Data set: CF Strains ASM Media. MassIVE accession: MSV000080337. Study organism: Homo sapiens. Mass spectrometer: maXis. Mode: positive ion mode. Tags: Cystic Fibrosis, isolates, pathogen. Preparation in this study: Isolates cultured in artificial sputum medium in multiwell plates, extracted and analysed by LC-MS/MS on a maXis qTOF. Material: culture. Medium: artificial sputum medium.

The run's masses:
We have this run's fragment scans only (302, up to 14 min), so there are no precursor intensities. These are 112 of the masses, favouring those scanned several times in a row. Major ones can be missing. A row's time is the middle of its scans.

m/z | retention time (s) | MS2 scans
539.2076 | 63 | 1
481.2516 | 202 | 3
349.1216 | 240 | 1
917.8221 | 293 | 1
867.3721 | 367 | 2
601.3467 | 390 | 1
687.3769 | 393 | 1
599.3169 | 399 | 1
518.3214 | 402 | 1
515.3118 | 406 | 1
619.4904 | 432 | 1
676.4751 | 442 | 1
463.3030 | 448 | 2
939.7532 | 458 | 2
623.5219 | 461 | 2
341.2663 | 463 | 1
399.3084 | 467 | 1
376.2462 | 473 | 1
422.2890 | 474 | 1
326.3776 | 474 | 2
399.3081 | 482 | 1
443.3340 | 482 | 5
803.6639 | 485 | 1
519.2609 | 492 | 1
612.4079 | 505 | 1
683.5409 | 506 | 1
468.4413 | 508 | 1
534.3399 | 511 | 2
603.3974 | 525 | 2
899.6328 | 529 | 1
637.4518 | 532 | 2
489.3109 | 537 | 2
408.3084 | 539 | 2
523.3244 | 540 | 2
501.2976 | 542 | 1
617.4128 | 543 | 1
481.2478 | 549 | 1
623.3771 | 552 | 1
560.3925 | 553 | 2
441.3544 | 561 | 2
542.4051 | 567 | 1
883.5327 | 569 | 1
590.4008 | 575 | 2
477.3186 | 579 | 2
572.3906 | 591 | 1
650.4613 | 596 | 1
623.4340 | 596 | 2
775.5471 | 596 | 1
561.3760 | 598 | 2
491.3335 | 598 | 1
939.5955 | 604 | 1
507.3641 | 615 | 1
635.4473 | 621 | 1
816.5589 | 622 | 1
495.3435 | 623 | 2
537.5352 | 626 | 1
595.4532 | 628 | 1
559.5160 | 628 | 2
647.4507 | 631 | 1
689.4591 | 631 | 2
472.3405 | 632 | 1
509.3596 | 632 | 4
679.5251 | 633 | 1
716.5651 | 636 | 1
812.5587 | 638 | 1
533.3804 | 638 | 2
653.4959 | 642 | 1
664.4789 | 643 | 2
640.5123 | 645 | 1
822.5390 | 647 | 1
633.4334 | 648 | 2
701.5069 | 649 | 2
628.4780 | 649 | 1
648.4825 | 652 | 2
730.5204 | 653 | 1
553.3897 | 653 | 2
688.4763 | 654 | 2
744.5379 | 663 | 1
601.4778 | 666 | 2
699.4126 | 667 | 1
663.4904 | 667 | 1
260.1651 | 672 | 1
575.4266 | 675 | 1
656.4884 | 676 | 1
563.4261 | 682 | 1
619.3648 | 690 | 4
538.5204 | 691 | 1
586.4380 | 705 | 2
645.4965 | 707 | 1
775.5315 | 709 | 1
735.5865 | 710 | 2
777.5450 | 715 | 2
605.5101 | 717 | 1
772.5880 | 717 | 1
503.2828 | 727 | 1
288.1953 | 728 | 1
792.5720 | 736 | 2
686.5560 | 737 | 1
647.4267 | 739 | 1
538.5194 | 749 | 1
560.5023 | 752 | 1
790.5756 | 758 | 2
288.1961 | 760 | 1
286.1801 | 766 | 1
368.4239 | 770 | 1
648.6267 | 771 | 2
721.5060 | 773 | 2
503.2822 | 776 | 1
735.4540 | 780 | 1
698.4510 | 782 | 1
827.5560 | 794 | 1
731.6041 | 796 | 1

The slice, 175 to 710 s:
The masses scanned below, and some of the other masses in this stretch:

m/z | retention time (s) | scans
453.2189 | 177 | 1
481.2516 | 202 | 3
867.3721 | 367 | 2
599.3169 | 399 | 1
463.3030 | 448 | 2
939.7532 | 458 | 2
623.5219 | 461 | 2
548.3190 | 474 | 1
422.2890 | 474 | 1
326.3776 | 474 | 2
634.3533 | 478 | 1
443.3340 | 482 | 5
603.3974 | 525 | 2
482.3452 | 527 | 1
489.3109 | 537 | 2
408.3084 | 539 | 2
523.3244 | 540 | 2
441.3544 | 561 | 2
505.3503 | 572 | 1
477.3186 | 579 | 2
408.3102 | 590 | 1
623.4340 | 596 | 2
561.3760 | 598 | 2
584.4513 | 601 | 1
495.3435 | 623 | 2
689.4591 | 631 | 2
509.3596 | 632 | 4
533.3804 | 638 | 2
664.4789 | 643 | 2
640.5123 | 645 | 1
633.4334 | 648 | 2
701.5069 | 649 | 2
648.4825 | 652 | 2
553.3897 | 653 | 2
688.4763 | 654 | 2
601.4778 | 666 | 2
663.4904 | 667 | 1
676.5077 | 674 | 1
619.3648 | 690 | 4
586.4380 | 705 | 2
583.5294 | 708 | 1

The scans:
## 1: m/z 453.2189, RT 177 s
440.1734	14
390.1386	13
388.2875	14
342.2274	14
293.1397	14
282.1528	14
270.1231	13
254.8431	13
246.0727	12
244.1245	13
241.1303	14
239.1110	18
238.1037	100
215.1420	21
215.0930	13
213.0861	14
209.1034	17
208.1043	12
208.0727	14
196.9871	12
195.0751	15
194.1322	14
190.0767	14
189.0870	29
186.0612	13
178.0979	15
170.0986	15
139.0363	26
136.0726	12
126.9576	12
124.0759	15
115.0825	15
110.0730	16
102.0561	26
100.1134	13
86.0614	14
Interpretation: Low-mass fragments fit 102.0561 C4H8NO2+, 100.1134 C6H14N+, 86.0614 C4H8NO+.

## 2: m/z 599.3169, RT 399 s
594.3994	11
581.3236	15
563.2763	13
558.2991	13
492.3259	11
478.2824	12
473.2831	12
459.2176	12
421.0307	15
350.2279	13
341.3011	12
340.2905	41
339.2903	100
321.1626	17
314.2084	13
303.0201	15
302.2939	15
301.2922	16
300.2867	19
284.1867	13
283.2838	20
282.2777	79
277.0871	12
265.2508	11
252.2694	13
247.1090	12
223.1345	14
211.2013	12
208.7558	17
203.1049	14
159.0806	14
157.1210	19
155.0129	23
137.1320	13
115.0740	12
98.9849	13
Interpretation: Best ion formula, uncertain: C27H52O12P+. A better scan would help confirm this.

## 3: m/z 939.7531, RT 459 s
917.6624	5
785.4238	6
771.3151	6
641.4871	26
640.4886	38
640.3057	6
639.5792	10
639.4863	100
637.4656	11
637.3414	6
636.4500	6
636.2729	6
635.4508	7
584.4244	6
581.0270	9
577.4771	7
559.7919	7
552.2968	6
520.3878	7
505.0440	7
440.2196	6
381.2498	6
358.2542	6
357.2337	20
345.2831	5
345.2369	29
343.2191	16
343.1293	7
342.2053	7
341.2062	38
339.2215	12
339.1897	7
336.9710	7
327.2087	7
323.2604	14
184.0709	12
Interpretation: A weak lead: PC 46:4, C54H100NO8P, [M+NH4]+. (p = 0.62)

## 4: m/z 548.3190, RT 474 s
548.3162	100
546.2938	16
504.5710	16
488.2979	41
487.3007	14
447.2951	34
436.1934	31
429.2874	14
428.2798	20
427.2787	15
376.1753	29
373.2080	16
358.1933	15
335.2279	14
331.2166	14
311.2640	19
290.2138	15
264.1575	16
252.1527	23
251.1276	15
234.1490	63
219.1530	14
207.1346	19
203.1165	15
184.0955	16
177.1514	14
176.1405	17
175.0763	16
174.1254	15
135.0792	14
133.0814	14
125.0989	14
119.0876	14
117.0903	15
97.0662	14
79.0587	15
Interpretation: Losses from the precursor: C2H4O2 to 488.2979. Low-mass fragments fit 97.0662 C6H9O+.

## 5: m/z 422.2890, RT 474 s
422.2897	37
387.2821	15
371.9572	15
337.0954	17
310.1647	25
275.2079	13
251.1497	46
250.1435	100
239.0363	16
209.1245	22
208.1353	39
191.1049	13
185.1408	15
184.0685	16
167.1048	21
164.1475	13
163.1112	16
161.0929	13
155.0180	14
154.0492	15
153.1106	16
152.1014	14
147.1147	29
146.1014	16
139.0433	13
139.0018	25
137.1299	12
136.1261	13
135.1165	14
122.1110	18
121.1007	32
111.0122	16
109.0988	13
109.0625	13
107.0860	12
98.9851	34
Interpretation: Best ion formula, uncertain: C24H40NO5+.

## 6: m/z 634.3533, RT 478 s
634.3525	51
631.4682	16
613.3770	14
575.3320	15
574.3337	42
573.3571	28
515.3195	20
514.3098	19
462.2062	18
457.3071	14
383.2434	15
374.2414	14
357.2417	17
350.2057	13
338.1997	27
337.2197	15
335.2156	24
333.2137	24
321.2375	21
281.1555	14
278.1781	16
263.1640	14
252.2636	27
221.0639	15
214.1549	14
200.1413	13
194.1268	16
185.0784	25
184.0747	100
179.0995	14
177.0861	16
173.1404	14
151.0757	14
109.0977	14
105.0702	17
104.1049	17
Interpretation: Losses from the precursor: C2H4O2 to 574.3337. Low-mass fragments fit 105.0702 C8H9+.

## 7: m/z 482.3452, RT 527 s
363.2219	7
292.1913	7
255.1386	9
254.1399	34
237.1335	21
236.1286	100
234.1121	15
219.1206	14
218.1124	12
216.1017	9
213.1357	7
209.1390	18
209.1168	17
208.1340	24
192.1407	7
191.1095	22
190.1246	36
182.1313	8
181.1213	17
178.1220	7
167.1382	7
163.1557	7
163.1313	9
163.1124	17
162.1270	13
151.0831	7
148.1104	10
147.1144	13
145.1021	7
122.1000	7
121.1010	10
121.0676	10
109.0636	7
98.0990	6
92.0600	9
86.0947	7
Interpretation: Low-mass fragments fit 163.1557 C6H19N4O+, 145.1021 C11H13+, 121.1010 C9H13+.

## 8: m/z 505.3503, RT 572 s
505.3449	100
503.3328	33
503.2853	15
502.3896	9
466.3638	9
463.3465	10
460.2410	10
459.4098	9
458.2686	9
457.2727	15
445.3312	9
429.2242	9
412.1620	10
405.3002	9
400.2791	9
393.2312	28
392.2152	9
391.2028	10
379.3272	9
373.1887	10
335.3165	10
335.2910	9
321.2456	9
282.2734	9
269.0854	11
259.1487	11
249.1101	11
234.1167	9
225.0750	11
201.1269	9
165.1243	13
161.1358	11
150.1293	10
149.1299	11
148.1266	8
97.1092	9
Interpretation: Losses from the precursor: C2H4O2 to 445.3312.

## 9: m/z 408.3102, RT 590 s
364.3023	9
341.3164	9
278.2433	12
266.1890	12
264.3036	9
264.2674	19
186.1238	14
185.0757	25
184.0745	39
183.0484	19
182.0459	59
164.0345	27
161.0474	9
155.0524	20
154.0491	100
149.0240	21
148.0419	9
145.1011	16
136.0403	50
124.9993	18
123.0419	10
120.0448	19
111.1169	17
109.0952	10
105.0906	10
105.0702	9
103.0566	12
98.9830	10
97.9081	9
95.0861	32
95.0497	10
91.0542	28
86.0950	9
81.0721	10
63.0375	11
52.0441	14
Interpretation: Low-mass fragments fit 145.1011 C11H13+, 111.1169 C8H15+, 105.0906 C5H13O2+, 95.0861 C7H11+, 91.0542 C7H7+. Possible markers: 91.0542 (benzyl or tropylium).

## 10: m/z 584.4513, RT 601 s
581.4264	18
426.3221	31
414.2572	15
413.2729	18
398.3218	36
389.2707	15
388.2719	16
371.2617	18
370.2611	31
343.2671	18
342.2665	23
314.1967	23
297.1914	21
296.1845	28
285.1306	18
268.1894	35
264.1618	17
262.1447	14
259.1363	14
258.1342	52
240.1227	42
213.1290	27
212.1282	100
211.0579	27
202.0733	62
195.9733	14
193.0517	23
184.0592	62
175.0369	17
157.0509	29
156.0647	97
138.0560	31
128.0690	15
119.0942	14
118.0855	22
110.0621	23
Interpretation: Best ion formula, uncertain: C33H62NO7+. (p = 0.57)

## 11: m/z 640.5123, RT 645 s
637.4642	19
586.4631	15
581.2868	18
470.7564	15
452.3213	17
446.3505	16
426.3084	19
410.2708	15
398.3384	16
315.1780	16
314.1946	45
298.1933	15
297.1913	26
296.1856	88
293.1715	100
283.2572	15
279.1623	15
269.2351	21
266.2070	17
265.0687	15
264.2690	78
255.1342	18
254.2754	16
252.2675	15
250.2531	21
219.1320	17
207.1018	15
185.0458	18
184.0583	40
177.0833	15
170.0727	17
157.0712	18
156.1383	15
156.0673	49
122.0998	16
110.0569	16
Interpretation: Best ion formula, uncertain: C37H70NO7+. The call may need more than this one scan.

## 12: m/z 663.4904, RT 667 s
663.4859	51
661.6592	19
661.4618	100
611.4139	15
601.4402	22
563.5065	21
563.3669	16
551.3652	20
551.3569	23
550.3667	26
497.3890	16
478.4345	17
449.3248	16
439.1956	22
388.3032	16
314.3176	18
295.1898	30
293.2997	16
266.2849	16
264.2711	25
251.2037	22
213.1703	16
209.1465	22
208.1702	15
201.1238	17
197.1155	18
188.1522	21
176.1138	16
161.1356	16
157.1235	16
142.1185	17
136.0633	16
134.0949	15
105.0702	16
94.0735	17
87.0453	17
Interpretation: Low-mass fragments fit 157.1235 C9H17O2+, 105.0702 C8H9+, 87.0453 C4H7O2+.

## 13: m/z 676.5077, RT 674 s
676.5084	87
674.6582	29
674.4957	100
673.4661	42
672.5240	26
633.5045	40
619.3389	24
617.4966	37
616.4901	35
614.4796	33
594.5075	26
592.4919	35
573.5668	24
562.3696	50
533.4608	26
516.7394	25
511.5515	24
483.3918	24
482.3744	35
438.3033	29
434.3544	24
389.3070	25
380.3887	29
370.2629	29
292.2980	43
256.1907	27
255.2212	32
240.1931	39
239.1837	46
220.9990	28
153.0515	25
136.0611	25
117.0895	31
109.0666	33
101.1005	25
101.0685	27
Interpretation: Losses from the precursor: HNCO to 633.5045, C2H4O2 to 616.4901.

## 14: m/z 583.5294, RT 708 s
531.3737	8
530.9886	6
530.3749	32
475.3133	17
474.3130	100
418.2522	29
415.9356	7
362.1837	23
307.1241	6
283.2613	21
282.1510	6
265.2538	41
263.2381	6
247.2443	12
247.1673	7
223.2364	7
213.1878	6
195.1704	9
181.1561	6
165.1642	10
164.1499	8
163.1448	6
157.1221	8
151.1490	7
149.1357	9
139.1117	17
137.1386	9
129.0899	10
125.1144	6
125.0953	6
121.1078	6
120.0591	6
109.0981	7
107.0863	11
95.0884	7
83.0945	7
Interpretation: Best ion formula, uncertain: C36H71O5+. Much of the strong signal is not assigned to this ion.

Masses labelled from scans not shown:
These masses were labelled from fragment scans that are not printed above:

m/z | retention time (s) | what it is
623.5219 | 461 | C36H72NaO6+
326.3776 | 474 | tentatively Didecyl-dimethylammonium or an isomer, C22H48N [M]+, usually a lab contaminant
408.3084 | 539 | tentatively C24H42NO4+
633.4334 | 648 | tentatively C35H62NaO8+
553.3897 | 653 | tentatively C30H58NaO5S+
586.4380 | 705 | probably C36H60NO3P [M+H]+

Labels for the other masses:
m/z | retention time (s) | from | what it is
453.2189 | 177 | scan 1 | not assigned
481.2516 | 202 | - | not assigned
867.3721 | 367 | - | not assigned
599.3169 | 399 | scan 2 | tentatively C27H52O12P+
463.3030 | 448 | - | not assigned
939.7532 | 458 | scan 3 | tentatively PC 46:4, C54H100NO8P [M+NH4]+
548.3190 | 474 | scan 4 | not assigned
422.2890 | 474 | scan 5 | tentatively C24H40NO5+
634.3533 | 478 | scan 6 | not assigned
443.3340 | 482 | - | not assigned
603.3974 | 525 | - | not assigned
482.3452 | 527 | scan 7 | not assigned
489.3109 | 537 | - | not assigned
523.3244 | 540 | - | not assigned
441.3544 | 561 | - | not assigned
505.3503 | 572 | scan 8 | not assigned
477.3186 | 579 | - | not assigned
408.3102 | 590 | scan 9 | not assigned
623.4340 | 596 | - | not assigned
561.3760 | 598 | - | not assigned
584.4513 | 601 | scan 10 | tentatively C33H62NO7+
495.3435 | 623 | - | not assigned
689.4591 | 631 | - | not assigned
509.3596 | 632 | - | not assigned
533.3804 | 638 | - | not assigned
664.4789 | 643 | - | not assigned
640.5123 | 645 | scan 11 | tentatively C37H70NO7+
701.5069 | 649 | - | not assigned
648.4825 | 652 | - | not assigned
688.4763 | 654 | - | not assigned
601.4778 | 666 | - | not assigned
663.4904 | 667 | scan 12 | not assigned
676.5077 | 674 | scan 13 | not assigned
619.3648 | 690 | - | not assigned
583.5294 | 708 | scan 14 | tentatively C36H71O5+ (the spectrum may be mixed)